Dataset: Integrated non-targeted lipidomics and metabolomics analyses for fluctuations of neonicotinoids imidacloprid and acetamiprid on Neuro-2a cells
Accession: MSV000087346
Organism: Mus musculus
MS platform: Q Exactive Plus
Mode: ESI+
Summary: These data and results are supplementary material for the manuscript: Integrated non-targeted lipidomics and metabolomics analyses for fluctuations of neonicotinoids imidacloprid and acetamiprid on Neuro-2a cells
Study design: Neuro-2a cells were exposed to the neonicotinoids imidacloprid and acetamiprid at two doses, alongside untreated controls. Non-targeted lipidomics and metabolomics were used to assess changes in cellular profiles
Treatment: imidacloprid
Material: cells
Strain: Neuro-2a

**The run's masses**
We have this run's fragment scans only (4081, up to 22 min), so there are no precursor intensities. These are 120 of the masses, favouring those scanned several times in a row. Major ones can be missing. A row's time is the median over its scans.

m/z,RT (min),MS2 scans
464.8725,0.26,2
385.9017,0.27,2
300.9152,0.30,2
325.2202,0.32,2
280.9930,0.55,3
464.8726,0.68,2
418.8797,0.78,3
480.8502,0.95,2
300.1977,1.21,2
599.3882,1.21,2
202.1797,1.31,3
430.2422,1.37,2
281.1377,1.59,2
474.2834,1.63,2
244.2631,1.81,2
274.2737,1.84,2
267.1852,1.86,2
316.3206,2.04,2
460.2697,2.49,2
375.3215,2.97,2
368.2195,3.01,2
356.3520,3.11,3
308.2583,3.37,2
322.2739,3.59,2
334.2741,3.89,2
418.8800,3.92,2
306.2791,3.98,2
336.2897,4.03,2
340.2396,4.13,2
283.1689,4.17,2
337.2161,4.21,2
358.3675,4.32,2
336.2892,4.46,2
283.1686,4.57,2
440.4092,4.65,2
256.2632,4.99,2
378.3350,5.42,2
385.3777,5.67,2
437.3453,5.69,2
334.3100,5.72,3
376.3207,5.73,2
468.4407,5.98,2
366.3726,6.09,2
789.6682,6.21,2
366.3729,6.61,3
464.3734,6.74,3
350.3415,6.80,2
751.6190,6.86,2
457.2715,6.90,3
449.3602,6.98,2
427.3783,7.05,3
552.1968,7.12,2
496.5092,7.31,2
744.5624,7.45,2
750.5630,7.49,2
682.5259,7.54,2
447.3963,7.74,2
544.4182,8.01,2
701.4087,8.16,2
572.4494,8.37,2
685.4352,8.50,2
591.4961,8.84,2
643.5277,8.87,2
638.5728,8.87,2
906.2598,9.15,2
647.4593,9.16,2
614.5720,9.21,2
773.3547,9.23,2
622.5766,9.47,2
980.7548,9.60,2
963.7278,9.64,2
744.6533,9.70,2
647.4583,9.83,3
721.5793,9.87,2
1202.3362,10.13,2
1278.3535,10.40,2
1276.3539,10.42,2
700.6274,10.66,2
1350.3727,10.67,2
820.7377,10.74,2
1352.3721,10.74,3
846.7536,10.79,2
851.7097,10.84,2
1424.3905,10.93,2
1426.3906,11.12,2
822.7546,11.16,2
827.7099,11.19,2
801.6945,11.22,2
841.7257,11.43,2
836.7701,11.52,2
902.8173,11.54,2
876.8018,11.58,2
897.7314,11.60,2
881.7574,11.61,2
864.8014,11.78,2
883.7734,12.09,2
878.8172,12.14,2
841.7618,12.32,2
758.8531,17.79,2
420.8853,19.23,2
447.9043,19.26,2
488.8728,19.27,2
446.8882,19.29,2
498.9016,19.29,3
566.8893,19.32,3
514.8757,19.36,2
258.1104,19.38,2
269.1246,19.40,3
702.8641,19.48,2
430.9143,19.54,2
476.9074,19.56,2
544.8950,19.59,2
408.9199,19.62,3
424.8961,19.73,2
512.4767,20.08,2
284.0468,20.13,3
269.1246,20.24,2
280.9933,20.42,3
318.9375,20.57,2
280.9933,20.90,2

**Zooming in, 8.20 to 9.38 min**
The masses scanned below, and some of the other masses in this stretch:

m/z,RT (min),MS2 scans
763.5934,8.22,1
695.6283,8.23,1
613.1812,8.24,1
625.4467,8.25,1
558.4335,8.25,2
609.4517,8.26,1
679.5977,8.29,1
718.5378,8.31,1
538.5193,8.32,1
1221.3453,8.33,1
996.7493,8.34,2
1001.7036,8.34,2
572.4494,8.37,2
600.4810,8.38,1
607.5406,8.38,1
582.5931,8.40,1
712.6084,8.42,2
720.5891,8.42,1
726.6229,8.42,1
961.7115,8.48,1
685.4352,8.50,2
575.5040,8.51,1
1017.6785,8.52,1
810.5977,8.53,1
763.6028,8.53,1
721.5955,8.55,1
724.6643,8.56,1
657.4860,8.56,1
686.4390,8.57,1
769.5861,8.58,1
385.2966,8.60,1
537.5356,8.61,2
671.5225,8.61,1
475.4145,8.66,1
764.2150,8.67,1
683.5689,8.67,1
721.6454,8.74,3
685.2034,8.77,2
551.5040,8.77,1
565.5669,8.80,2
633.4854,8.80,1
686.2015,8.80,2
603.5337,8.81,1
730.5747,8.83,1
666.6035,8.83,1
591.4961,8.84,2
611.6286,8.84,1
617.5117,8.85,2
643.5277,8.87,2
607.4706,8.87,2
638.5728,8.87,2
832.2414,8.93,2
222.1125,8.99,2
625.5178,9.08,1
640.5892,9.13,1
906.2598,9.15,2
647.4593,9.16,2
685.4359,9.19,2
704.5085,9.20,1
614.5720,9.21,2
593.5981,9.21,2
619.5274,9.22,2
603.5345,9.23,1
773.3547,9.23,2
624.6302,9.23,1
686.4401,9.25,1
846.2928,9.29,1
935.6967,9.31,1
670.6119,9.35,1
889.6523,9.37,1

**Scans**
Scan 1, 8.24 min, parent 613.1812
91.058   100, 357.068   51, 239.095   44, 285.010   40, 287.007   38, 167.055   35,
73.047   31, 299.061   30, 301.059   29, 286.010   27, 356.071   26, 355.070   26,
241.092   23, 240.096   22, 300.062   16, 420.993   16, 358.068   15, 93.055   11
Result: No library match. No confident formula. By mass alone: 93.055 C3H9O3+.

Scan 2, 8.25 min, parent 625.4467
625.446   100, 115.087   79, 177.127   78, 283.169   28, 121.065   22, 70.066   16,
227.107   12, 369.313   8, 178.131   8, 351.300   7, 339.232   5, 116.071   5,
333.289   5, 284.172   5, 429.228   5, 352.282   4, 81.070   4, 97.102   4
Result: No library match. No confident formula. By mass alone: 121.065 C8H9O+, 116.071 C5H10NO2+, 115.087 C5H11N2O+, 70.066 C4H8N+.

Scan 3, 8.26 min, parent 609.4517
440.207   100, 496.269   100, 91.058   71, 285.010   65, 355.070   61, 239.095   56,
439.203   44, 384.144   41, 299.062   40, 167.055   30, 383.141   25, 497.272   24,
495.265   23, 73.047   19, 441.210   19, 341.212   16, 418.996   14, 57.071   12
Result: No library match. No confident formula. By mass alone: 57.071 C4H9+.

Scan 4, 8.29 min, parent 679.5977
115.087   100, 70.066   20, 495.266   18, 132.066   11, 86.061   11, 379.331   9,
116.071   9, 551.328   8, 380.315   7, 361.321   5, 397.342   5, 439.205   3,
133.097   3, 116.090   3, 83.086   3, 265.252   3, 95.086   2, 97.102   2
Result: C41H79N2O5+; most likely C41H78N2O5 as [M+H]+. No structure assigned. (p = 0.99). Class: Carboxylic acids and derivatives.
Ranked candidates for C41H78N2O5 [M+H]+: 0.08 CCCCCCCCC=CCCCCCCCC(=O)OC(CCCCCCCCC)CCCCCCCC(=O)NC(CCCN)C(=O)O; 0.08 CCCCCCCCC=CCCCCCCCC(=O)OC(CCCCCCCCCCCCCCC)CC(=O)NC(CCCN)C(=O)O (in silico); 0.04 CCCCCCCCC=CCCCCCCCC(=O)OC(CCCCCC)CCCCCCCCCCC(=O)NC(CCCN)C(=O)O (in silico); 0.03 CCCCCCCCCCC=CCCCC(CCCCCCCC(=O)NC(CCCN)C(=O)O)OC(=O)CCCCCCCCCCC; 0.77 not listed
Fragment ions: 397.342 C23H45N2O3+; 379.331 C23H43N2O2+; 361.321 C23H41N2O+; 132.066 C5H10NO3+; 116.071 C5H10NO2+; 115.087 C5H11N2O+; 86.061 C4H8NO+; 70.066 C4H8N+

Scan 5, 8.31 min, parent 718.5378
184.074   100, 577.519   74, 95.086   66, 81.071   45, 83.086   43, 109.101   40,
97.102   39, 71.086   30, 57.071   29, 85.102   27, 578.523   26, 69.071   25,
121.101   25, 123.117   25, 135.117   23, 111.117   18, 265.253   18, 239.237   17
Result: Ion formula C39H77NO8P+; adduct and structure open. (p = 1.00). Class: Glycerophospholipids.
Fragment ions: 577.519 C37H69O4+; 265.253 C18H33O+; 239.237 C16H31O+; 184.074 C5H15NO4P+; 135.117 C10H15+; 121.101 C9H13+; 111.117 C8H15+; 109.101 C8H13+; 97.102 C7H13+; 95.086 C7H11+; 85.102 C6H13+; 83.086 C6H11+; 81.071 C6H9+; 71.086 C5H11+; 69.071 C5H9+; 57.071 C4H9+

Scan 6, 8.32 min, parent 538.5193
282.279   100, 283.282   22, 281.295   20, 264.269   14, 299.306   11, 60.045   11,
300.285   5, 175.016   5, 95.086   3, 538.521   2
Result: Tentatively the lipid Cer 34:1;O2 (C34H67NO3, [M+H]+). (p = 0.66).
Fragment ions: 538.521 C34H68NO3+ (precursor); 282.279 C18H36NO+; 264.269 C18H34N+; 60.045 C2H6NO+

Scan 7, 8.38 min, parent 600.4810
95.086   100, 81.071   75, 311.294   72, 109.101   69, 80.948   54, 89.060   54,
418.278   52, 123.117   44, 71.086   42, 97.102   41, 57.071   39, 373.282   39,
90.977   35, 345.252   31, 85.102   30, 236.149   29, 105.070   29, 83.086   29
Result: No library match. Formula candidates: C34H66NO7+ 0.20. By mass alone: 109.101 C8H13+, 105.070 C8H9+, 97.102 C7H13+, 95.086 C7H11+, 89.060 C4H9O2+, 85.102 C6H13+, 83.086 C6H11+, 81.071 C6H9+, 71.086 C5H11+, 57.071 C4H9+.

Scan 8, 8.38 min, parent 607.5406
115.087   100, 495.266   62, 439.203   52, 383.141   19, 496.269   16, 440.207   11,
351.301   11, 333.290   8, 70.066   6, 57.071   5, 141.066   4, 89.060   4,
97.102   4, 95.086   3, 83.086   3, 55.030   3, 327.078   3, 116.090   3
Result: C37H71N2O4+; most likely C37H70N2O4 as [M+H]+. No structure assigned. Much of the strong signal is not assigned to this ion.

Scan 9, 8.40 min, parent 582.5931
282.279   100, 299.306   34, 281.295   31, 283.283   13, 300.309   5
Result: Tentatively N-[2-(hexadecanoylamino)ethyl]octadecanamide, CCCCCCCCCCCCCCCCCC(=O)NCCNC(=O)CCCCCCCCCCCCCCC or a related isomer (C36H72N2O2, [M+NH4]+). (p = 0.63).
Fragment ions: 299.306 C18H39N2O+; 282.279 C18H36NO+; 281.295 C18H37N2+

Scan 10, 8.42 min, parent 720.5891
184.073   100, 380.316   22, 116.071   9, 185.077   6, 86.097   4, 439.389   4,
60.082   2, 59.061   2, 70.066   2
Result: ether phosphatidylcholine; PC O-32:0; C40H82NO7P; [M+H]+.
Fragment ions: 380.316 C23H42NO3+; 184.073 C5H15NO4P+; 116.071 C5H10NO2+; 86.097 C5H12N+

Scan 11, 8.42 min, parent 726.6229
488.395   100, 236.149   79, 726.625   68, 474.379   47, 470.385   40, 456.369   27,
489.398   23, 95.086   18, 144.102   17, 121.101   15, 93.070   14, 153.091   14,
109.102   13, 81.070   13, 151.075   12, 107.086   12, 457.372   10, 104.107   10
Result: DGTS 33:0, C43H83NO7, [M+H]+; DGTS or DGTA betaine lipid by its class-specific fragments.
Fragment ions: 726.625 C43H84NO7+ (precursor); 488.395 C27H54NO6+; 474.379 C26H52NO6+; 470.385 C27H52NO5+; 456.369 C26H50NO5+; 236.149 C10H22NO5+; 153.091 C9H13O2+; 151.075 C9H11O2+; 144.102 C7H14NO2+; 121.101 C9H13+; 109.102 C8H13+; 107.086 C8H11+; 95.086 C7H11+; 93.070 C7H9+; 81.070 C6H9+

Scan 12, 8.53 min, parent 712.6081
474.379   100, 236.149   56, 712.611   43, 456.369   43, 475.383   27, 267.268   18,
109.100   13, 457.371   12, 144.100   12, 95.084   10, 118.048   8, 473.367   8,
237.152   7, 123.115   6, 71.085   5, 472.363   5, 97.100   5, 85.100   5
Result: C42H82NO7+; most likely C42H81NO7 as [M+H]+. No structure assigned. (p = 0.93). Class: Glycerolipids.
Fragment ions: 712.611 C42H82NO7+ (precursor); 474.379 C26H52NO6+; 472.363 C26H50NO6+; 456.369 C26H50NO5+; 267.268 C18H35O+; 236.149 C10H22NO5+; 71.085 C5H11+

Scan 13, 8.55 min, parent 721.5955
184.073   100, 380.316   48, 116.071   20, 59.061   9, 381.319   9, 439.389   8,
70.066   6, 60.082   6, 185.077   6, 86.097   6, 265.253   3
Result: Best ion formula, uncertain: C40H83NO7P+. The selected precursor is its M+1 isotope peak. (p = 0.85)

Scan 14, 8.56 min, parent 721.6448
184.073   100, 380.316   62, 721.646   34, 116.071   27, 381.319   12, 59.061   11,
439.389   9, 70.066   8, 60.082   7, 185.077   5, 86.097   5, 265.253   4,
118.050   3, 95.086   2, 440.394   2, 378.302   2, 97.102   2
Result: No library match. No confident formula. By mass alone: 116.071 C5H10NO2+, 70.066 C4H8N+, 60.082 C3H10N+, 59.061 C2H7N2+.

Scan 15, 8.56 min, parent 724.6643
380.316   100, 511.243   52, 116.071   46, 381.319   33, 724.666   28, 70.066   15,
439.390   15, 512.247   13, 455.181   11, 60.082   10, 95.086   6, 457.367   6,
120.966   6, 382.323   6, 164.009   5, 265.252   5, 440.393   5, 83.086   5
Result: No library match. No confident formula. By mass alone: 116.071 C5H10NO2+, 95.086 C7H11+, 70.066 C4H8N+, 60.082 C3H10N+.

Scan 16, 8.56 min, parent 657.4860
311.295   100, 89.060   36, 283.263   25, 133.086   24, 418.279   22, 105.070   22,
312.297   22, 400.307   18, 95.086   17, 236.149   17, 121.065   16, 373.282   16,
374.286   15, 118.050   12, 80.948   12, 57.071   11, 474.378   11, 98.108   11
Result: Best ion formula, uncertain: C39H70KO5+.
Fragment ions: 311.295 C20H39O2+; 283.263 C18H35O2+; 121.065 C8H9O+; 105.070 C8H9+; 95.086 C7H11+; 57.071 C4H9+

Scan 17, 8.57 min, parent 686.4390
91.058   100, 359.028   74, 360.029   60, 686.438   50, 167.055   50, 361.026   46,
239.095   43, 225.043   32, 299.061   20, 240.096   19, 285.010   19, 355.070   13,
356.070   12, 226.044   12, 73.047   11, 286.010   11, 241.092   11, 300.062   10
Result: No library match. No confident formula.

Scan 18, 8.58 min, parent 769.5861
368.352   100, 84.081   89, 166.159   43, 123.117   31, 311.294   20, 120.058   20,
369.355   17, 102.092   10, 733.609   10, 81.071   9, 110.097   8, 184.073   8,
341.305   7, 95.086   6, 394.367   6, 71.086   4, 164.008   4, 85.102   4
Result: Best ion formula, uncertain: C43H82N2O7P+. Another ion of the same compound would help confirm this. (p = 0.57).
Fragment ions: 394.367 C25H48NO2+; 368.352 C23H46NO2+; 341.305 C21H41O3+; 311.294 C20H39O2+; 184.073 C5H15NO4P+; 166.159 C11H20N+; 110.097 C7H12N+; 102.092 C5H12NO+; 95.086 C7H11+; 85.102 C6H13+; 84.081 C5H10N+; 81.071 C6H9+; 71.086 C5H11+

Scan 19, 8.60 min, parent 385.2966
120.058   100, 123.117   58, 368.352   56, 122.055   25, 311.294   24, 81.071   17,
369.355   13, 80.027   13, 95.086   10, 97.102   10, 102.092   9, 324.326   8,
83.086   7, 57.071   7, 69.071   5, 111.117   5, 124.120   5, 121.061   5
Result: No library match. No confident formula. By mass alone: 111.117 C8H15+, 102.092 C5H12NO+, 97.102 C7H13+, 95.086 C7H11+, 83.086 C6H11+, 81.071 C6H9+, 69.071 C5H9+, 57.071 C4H9+.

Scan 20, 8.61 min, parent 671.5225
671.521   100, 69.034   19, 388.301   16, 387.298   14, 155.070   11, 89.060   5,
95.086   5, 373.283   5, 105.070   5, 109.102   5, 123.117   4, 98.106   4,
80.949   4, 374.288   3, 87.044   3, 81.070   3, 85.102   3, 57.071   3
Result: Best ion formula, uncertain: C40H72NaO6+. (p = 0.74).
Fragment ions: 671.521 C40H72NaO6+ (precursor); 155.070 C8H11O3+; 109.102 C8H13+; 105.070 C8H9+; 95.086 C7H11+; 87.044 C4H7O2+; 85.102 C6H13+; 81.070 C6H9+; 69.034 C4H5O+; 57.071 C4H9+

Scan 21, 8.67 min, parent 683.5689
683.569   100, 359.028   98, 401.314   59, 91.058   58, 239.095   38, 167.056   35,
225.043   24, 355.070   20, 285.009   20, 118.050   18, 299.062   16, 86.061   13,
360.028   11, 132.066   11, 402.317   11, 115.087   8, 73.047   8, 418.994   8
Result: Reads as siloxane background ion. (p = 0.95)

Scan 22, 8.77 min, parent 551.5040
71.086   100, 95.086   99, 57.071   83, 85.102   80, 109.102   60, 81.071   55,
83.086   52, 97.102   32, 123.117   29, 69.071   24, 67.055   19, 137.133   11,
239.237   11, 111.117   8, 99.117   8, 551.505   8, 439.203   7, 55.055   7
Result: Best ion formula, uncertain: C35H67O4+.
Fragment ions: 551.505 C35H67O4+ (precursor); 239.237 C16H31O+; 137.133 C10H17+; 111.117 C8H15+; 109.102 C8H13+; 99.117 C7H15+; 97.102 C7H13+; 95.086 C7H11+; 85.102 C6H13+; 83.086 C6H11+; 81.071 C6H9+; 71.086 C5H11+; 69.071 C5H9+; 67.055 C5H7+; 57.071 C4H9+; 55.055 C4H7+

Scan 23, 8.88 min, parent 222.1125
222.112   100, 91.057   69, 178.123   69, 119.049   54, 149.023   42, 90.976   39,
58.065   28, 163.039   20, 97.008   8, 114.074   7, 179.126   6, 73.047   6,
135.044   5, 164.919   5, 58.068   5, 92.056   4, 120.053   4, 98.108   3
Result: Ion formula C12H16NO3+; adduct and structure open. (p = 1.00).
Ranked candidates for C12H16NO3 [M]+: 0.09 C[N+](C)(C)CC(=O)c1ccc(C(=O)O)cc1 (in silico); 0.07 C[N+](C)(C)C(C(=O)O)C(=O)c1ccccc1 (in silico); 0.84 not listed
Fragment ions: 222.112 C12H16NO3+ (precursor); 178.123 C11H16NO+ (loss of CO2); 163.039 C9H7O3+ (loss of C3H9N); 149.023 C8H5O3+ (loss of C4H11N); 135.044 C8H7O2+ (loss of C4H9NO); 119.049 C8H7O+; 58.065 C3H8N+

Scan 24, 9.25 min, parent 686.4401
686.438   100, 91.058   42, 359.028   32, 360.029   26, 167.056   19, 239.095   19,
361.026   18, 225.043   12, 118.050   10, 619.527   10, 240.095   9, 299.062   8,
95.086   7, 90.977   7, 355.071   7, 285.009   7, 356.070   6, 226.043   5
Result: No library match. No confident formula. By mass alone: 118.050 C4H8NO3+, 95.086 C7H11+.

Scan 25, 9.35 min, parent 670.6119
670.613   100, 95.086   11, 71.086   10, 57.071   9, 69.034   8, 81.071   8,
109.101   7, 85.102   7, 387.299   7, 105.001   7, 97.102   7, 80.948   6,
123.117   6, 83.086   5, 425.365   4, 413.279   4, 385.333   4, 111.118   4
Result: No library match. Formula candidates: C44H80NO3+ 0.78. Assuming C44H80NO3+: assigned ions: 111.118 C8H15+, 109.101 C8H13+, 97.102 C7H13+, 95.086 C7H11+, 85.102 C6H13+, 83.086 C6H11+, 81.071 C6H9+, 71.086 C5H11+, 69.034 C4H5O+, 57.071 C4H9+.

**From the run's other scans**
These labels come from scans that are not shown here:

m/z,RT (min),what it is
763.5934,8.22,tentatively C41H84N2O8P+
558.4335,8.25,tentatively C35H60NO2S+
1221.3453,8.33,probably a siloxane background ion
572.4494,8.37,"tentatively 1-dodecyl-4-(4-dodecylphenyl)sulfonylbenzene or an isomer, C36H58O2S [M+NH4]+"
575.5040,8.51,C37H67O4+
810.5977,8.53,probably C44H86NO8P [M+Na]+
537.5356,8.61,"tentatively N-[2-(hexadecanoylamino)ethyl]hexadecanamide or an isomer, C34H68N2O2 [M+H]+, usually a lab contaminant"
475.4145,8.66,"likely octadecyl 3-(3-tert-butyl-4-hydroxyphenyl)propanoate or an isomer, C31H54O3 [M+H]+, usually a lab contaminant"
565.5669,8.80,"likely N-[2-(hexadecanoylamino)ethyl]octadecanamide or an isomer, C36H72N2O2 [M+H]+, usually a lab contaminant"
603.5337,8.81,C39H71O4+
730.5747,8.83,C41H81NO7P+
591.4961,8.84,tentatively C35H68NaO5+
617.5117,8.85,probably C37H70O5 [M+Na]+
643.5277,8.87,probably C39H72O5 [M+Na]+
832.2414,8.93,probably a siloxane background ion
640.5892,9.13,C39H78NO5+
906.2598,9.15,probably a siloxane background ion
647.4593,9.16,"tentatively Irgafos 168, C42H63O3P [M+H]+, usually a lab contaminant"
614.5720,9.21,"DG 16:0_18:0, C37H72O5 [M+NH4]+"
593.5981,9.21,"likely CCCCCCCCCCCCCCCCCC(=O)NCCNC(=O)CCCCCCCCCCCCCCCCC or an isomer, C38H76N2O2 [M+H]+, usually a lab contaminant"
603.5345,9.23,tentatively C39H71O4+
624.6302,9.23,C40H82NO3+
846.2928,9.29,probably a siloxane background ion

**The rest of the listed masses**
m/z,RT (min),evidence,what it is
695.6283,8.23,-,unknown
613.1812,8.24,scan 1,unknown
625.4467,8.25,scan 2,unknown
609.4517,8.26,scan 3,unknown
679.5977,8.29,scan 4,probably C41H78N2O5 [M+H]+
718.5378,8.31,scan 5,C39H77NO8P+
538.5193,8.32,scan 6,"tentatively Cer 34:1;O2, C34H67NO3 [M+H]+"
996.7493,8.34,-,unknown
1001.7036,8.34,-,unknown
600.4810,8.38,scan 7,unknown
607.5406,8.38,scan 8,probably C37H70N2O4 [M+H]+ (the spectrum may be mixed)
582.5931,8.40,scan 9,"tentatively N-[2-(hexadecanoylamino)ethyl]octadecanamide or an isomer, C36H72N2O2 [M+NH4]+, usually a lab contaminant"
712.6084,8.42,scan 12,probably C42H81NO7 [M+H]+
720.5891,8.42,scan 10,"PC O-32:0, C40H82NO7P [M+H]+"
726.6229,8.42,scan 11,"DGTS 33:0, C43H83NO7 [M+H]+"
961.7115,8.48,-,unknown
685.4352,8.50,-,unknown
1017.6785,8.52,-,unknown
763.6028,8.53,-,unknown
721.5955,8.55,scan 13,perhaps an isotope peak of C40H83NO7P+
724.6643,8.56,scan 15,unknown
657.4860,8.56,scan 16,tentatively C39H70KO5+
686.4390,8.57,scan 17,unknown
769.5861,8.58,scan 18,tentatively C43H82N2O7P+
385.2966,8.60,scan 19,unknown
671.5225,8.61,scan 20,tentatively C40H72NaO6+
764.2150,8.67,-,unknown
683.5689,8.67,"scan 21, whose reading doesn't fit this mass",unknown
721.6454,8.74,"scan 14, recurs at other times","unknown (perhaps background, or a peak's tail)"
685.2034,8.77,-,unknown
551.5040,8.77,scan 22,tentatively C35H67O4+
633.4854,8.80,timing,probably [M+K]+ of the molecule that gives 617.5117 (C37H70O5)
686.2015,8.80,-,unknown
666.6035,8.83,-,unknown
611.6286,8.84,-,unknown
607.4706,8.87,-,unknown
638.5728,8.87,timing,probably [M+NH4]+ of the molecule that gives 643.5277 (C39H72O5)
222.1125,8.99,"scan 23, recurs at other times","C12H16NO3+ (perhaps background, or a peak's tail)"
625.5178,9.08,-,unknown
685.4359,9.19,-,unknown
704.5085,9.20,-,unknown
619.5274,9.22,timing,probably [M+Na]+ of the molecule that gives 614.5720 (DG 16:0_18:0)
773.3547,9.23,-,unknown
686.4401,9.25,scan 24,unknown
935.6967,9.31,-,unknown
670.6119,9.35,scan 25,unknown
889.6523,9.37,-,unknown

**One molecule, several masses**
- At 8.85 min, 2 masses probably come from one molecule, C37H70O5: 617.5117 [M+Na]+ and 633.4854 [M+K]+.
- At 8.87 min, 2 masses probably come from one molecule, C39H72O5: 643.5277 [M+Na]+ and 638.5728 [M+NH4]+.
- At 9.21 min, 2 masses probably come from one molecule, DG 16:0_18:0 (C37H72O5): 614.5720 [M+NH4]+ and 619.5274 [M+Na]+.